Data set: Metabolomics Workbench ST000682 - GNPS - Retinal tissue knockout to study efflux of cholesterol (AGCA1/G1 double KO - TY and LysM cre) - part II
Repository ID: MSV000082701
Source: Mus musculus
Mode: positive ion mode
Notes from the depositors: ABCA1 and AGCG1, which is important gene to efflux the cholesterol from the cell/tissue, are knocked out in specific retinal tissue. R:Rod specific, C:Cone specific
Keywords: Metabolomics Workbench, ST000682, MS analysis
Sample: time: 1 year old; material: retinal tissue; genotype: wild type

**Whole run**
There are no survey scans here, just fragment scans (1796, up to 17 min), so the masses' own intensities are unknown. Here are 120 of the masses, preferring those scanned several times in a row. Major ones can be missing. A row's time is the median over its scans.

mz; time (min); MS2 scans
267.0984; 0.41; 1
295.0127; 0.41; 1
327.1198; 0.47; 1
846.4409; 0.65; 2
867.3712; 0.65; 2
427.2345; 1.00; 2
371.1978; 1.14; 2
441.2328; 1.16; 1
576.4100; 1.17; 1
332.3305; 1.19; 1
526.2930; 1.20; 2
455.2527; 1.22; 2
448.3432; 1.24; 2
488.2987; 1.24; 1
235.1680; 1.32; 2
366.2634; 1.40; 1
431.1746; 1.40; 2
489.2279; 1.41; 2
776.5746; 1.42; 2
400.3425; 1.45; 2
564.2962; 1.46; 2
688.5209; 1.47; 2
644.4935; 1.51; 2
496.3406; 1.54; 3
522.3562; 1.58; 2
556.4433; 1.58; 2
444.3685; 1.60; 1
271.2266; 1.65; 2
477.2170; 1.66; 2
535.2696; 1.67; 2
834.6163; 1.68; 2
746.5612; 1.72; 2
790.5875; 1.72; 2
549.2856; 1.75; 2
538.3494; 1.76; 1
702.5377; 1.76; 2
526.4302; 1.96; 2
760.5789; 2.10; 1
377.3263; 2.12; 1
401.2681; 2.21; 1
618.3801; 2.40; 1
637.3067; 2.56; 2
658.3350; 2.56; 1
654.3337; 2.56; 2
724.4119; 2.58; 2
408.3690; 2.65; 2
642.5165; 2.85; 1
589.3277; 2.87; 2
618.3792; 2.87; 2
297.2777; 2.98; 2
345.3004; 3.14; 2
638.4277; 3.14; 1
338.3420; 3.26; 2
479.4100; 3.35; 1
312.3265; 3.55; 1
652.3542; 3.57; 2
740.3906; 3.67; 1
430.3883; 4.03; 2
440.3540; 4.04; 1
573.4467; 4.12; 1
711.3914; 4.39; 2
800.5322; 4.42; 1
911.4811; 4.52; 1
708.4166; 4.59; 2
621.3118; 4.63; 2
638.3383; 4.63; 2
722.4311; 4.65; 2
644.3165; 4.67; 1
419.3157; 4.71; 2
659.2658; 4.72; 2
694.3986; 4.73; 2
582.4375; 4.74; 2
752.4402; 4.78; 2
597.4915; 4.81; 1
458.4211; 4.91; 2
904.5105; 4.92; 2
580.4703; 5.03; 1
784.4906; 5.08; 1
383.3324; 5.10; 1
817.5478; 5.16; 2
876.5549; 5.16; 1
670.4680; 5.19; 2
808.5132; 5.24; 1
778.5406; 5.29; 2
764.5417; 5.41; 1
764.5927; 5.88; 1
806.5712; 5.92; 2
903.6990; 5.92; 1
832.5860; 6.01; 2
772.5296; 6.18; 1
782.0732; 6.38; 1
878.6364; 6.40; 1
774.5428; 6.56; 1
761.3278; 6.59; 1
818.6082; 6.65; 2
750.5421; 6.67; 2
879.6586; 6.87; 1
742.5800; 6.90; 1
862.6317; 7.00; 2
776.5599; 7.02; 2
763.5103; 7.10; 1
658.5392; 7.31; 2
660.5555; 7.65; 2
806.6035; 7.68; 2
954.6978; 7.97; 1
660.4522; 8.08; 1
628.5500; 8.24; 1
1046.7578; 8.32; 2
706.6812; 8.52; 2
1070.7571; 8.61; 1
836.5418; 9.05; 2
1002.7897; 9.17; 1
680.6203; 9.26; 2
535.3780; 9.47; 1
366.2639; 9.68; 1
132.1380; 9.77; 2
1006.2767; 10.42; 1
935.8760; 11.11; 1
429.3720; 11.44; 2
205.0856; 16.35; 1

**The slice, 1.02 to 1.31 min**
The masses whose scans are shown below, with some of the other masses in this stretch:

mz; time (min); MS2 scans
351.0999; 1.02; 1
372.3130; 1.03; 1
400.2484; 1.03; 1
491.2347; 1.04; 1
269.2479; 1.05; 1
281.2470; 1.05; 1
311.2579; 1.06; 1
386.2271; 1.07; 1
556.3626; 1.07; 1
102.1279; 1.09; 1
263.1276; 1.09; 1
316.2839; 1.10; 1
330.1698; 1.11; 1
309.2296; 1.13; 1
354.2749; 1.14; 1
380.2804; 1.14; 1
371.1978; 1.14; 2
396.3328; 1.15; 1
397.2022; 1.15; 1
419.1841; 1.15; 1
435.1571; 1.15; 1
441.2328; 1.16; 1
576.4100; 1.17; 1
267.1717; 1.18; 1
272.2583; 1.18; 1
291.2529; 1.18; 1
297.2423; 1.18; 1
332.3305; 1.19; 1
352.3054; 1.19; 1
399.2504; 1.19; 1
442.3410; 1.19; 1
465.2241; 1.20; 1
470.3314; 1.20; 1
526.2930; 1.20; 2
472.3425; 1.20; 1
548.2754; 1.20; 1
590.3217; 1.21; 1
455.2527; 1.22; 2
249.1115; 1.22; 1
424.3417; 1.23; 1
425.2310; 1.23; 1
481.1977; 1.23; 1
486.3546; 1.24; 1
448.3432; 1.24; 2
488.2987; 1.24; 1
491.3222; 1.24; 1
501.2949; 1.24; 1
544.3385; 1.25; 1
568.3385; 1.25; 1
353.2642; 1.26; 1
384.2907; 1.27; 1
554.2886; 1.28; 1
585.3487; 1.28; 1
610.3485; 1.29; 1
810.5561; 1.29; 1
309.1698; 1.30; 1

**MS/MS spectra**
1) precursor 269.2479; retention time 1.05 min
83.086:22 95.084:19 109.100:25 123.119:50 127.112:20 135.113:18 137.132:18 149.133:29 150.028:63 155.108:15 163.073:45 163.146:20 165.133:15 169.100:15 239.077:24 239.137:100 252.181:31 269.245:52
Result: Fragments with one fitting formula: 137.132 C10H17+, 127.112 C8H15O+, 83.086 C6H11+. Formula: undetermined. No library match.

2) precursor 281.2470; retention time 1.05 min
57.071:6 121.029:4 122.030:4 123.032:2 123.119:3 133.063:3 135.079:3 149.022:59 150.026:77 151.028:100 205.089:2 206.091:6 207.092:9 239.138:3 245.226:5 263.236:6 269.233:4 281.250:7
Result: Tentative composition C18H33O2+. This ion alone may not settle the call. Some main peaks are unassigned, so the spectrum may be mixed.

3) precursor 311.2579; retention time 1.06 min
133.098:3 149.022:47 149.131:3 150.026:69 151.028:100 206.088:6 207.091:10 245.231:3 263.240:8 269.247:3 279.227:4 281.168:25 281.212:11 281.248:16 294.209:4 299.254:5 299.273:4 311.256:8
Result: Tentative composition C19H35O3+. This scan alone may not settle the call. Some main peaks are unassigned, so the spectrum may be mixed.

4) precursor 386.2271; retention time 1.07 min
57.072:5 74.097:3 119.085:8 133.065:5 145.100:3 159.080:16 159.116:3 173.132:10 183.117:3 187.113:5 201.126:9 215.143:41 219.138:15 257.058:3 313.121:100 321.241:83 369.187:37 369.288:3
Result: Fragments with one fitting formula: 173.132 C13H17+, 119.085 C9H11+. Formula: undetermined. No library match.

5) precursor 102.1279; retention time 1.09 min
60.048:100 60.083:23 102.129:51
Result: Tentative composition C6H16N+. Some main peaks are unassigned, so the spectrum may be mixed.

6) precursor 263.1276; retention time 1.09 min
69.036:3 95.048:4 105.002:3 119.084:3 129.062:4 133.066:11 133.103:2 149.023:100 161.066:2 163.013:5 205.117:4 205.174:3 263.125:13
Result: Ion C15H19O4+, likely [M+H]+ of C15H18O4; structure open. This scan alone may not settle the call. Estimated probability 0.87.
Peak assignments: 263.125: C15H19O4+ (precursor); 149.023: C8H5O3+

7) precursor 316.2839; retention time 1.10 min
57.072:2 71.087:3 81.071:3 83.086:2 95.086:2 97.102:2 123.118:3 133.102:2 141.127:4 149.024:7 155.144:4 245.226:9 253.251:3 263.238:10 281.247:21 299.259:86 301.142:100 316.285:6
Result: Ion C18H38NO3+, likely [M+NH4]+ of C18H34O3; structure open. Estimated probability 0.98.
Peak assignments: 316.285: C18H38NO3+ (precursor); 299.259: C18H35O3+ (loss of NH3); 281.247: C18H33O2+ (loss of H2O + NH3); 263.238: C18H31O+ (loss of 2 H2O + NH3); 245.226: C18H29+

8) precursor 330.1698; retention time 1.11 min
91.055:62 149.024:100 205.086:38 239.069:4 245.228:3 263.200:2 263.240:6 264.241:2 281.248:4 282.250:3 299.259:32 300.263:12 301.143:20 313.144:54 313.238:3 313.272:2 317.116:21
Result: Benzyl butyl phthalate, CCCCOC(=O)c1ccccc1C(=O)OCc1ccccc1 or a close isomer (C19H20O4, [M+NH4]+). Estimated probability 0.95. Class: Benzene and substituted derivatives.
Peak assignments: 313.144: C19H21O4+ (loss of NH3); 301.143: C18H21O4+ (loss of CH3N); 205.086: C12H13O3+; 149.024: C8H5O3+; 91.055: C7H7+

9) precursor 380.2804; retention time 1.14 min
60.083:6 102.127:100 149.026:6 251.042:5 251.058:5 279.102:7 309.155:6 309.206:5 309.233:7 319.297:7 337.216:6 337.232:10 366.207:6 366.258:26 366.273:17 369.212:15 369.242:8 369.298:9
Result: Tentative composition C22H38NO4+. Estimated probability 0.84. Class: Benzene and substituted derivatives.
Peak assignments: 309.206: C18H29O4+ (loss of C4H9N); 102.127: C6H16N+

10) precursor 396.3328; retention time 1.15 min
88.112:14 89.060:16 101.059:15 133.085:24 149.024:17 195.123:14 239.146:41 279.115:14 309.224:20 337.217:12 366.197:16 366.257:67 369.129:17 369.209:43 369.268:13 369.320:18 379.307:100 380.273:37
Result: Precursor loses NH3 to 379.307. Fragments with one fitting formula: 89.060 C4H9O2+, 88.112 C5H14N+. Possible markers: 89.060 (polyethylene glycol unit). Formula: undetermined. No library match.

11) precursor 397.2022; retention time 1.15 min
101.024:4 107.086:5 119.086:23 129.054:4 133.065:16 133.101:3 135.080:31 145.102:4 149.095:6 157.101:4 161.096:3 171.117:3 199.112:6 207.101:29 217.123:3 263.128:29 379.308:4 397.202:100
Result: Tentative composition C24H29O5+. Estimated probability 0.58.
Peak assignments: 397.202: C24H29O5+ (precursor); 263.128: C15H19O4+; 217.123: C14H17O2+; 207.101: C12H15O3+; 199.112: C14H15O+; 171.117: C13H15+; 161.096: C11H13O+; 157.101: C12H13+; 149.095: C10H13O+; 145.102: C11H13+; 135.080: C9H11O+; 133.101: C10H13+; 133.065: C9H9O+; 129.054: C6H9O3+; 119.086: C9H11+; 107.086: C8H11+; 101.024: C4H5O3+
Chance of each structure for C24H30O6 [M+H-H2O]+: Dimethyldibenzylidene sorbitol, Cc1ccc(C2OC3COC(c4ccc(C)c(C)c4)OC3C(C(O)CO)O2)cc1C: 0.10; Cc1cc(C)cc(C2OC3COC(c4cc(C)cc(C)c4)OC3C(C(O)CO)O2)c1: 0.03; something else: 0.87

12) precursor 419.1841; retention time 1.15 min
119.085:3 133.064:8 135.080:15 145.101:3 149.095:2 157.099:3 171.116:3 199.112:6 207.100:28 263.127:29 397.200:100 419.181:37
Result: Tentative composition C24H28NaO5+.

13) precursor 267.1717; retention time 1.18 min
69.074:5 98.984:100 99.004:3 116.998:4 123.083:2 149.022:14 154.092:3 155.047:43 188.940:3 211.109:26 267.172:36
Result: Likely Tributyl phosphate, CCCCOP(=O)(OCCCC)OCCCC (C12H27O4P, [M+H]+). Estimated probability 0.90. Class: Organic phosphoric acids and derivatives.
Peak assignments: 267.172: C12H28O4P+ (precursor); 211.109: C8H20O4P+ (piece *OP(=O)(OCCCC)OCCCC); 155.047: C4H12O4P+; 98.984: H4O4P+
Chance of each structure for C12H27O4P [M+H]+: Tributyl phosphate, CCCCOP(=O)(OCCCC)OCCCC: 0.90; something else: 0.10

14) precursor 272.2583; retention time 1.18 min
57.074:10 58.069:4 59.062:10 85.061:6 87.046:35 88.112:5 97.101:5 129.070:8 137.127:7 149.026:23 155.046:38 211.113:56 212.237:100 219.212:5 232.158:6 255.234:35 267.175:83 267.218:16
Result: Precursor loses C2H4O2 to 212.237. Formula: undetermined. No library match.

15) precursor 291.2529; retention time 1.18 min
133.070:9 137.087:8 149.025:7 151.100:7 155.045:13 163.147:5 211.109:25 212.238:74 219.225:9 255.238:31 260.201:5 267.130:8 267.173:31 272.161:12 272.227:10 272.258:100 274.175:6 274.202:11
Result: Tentative composition C16H35O4+. May be an in-source fragment. Some main peaks are unassigned, so the spectrum may be mixed.

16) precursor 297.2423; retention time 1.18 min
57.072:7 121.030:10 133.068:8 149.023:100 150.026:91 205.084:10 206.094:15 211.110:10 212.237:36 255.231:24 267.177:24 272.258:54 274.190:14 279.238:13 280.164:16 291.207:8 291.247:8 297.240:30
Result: Tentative composition C18H33O3+. Some main peaks are unassigned, so the spectrum may be mixed.

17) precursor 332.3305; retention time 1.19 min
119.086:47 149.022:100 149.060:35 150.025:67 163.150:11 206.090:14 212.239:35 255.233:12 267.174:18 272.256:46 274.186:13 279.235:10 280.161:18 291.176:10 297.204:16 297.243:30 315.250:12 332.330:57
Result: Composition C23H42N+; not identified further. This scan alone may not settle the call. Some main peaks are unassigned, so the spectrum may be mixed.

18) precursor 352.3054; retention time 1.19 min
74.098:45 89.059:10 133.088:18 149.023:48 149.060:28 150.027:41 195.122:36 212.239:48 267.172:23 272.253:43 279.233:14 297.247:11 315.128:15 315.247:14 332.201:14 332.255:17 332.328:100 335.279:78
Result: Tentative composition C18H42NO5+. This spectrum alone may not be enough to confirm it. Some main peaks are unassigned, so the spectrum may be mixed.

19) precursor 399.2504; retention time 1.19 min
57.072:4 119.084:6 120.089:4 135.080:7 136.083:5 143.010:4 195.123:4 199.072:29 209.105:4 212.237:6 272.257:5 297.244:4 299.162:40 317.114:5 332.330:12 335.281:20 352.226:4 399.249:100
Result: Likely Tri(butoxyethyl)phosphate, CCCCOCCOP(=O)(OCCOCCCC)OCCOCCCC or a close isomer (C18H39O7P, [M+H]+).

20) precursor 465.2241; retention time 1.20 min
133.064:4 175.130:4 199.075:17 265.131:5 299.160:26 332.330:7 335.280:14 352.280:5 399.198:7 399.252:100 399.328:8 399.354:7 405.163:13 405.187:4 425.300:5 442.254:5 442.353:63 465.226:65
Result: Tentative composition C26H34NaO6+. This ion alone may not settle the call. Some main peaks are unassigned, so the spectrum may be mixed.

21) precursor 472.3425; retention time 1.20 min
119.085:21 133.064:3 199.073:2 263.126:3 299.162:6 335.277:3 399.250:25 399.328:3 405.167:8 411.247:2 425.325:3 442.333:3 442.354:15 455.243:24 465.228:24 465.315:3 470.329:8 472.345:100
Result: Precursor loses CH2O to 442.333. Fragments with one fitting formula: 119.085 C9H11+. Formula: undetermined. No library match.

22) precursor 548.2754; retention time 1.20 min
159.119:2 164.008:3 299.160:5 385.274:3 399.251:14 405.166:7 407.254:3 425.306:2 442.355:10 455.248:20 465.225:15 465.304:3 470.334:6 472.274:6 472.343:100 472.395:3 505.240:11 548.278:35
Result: Tentative composition C27H44NNaO7P+. This ion alone may not settle the call. Some main peaks are unassigned, so the spectrum may be mixed.

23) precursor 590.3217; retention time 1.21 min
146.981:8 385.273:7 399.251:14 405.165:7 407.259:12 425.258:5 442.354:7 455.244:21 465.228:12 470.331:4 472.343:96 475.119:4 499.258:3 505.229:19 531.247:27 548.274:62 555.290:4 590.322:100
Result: Likely the lipid LPC 22:6 (C30H50NO7P, [M+Na]+). Estimated probability 0.79.
Peak assignments: 590.322: C30H50NNaO7P+ (precursor); 548.274: C27H44NNaO7P+ (loss of C3H6); 531.247: C27H41NaO7P+ (loss of C3H9N); 472.343: C29H46NO4+; 407.259: C27H35O3+; 146.981: C2H5NaO4P+

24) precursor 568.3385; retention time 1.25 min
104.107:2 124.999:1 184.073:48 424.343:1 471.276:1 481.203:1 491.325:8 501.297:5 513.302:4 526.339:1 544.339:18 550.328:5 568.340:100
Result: Comes out with scan 23, and the two masses fit one molecule, C30H50NO7P, as [M+Na]+ there and [M+H]+ here. Fragments are those of a lysophosphatidylcholine. Mass fits LPC 22:6, C30H50NO7P, as [M+H]+.
Peak assignments: 568.340: C30H51NO7P+ (precursor); 550.328: C30H49NO6P+ (loss of H2O); 501.297: C26H46O7P+ (loss of C4H5N); 184.073: C5H15NO4P+; 104.107: C5H14NO+

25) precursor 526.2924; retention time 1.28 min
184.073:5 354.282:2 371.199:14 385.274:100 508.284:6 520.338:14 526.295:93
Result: Composition C27H45NO7P+; not identified further. Estimated probability 1.00. Class: Glycerophospholipids.
Peak assignments: 526.295: C27H45NO7P+ (precursor); 508.284: C27H43NO6P+ (loss of H2O); 385.274: C25H37O3+; 371.199: C19H32O5P+; 184.073: C5H15NO4P+

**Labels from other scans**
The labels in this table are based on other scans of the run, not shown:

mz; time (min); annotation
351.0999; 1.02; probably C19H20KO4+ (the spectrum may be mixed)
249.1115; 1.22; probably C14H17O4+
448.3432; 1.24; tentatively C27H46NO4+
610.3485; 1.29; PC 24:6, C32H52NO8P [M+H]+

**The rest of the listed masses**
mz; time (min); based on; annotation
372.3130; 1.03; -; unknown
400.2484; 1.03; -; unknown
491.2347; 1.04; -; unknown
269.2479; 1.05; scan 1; unknown
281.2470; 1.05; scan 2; tentatively C18H33O2+ (the spectrum may be mixed)
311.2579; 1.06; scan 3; tentatively C19H35O3+ (the spectrum may be mixed)
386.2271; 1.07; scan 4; unknown
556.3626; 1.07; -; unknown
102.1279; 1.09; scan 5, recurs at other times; tentatively C6H16N+ (the spectrum may be mixed) (perhaps background, or a peak's tail)
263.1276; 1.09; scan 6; probably C15H18O4 [M+H]+
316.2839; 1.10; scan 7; probably C18H34O3 [M+NH4]+
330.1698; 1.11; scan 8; Benzyl butyl phthalate or an isomer, C19H20O4 [M+NH4]+, usually a lab contaminant
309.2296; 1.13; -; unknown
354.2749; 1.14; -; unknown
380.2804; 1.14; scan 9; tentatively C22H38NO4+
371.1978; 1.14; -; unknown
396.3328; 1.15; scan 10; unknown
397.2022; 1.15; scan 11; tentatively C24H29O5+
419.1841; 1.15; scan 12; tentatively C24H28NaO5+
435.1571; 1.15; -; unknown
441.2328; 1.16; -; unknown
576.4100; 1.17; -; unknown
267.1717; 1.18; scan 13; likely Tributyl phosphate, C12H27O4P [M+H]+, usually a lab contaminant
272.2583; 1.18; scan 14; unknown
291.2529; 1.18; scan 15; tentatively C16H35O4+ (the spectrum may be mixed)
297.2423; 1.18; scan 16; tentatively C18H33O3+ (the spectrum may be mixed)
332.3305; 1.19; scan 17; probably C23H42N+ (the spectrum may be mixed)
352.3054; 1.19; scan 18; tentatively C18H42NO5+ (the spectrum may be mixed)
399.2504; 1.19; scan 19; likely Tri(butoxyethyl)phosphate or an isomer, C18H39O7P [M+H]+, usually a lab contaminant
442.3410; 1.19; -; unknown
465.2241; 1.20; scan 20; tentatively C26H34NaO6+ (the spectrum may be mixed)
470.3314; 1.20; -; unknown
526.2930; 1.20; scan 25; C27H45NO7P+
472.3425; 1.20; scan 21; unknown
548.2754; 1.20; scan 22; tentatively C27H44NNaO7P+ (the spectrum may be mixed)
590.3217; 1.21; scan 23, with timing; probably [M+Na]+ of the molecule that gives 568.3385 (LPC 22:6)
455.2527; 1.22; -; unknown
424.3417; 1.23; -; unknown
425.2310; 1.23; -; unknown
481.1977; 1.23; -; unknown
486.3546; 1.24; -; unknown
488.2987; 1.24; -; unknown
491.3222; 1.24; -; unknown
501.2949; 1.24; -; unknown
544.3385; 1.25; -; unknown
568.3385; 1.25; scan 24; LPC 22:6, C30H50NO7P [M+H]+
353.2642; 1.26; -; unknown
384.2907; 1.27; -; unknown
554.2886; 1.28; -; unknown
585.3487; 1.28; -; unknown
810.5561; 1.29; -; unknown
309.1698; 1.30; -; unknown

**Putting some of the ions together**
- At 1.25 min, 2 masses probably come from one molecule, LPC 22:6 (C30H50NO7P): 568.3385 [M+H]+ and 590.3217 [M+Na]+.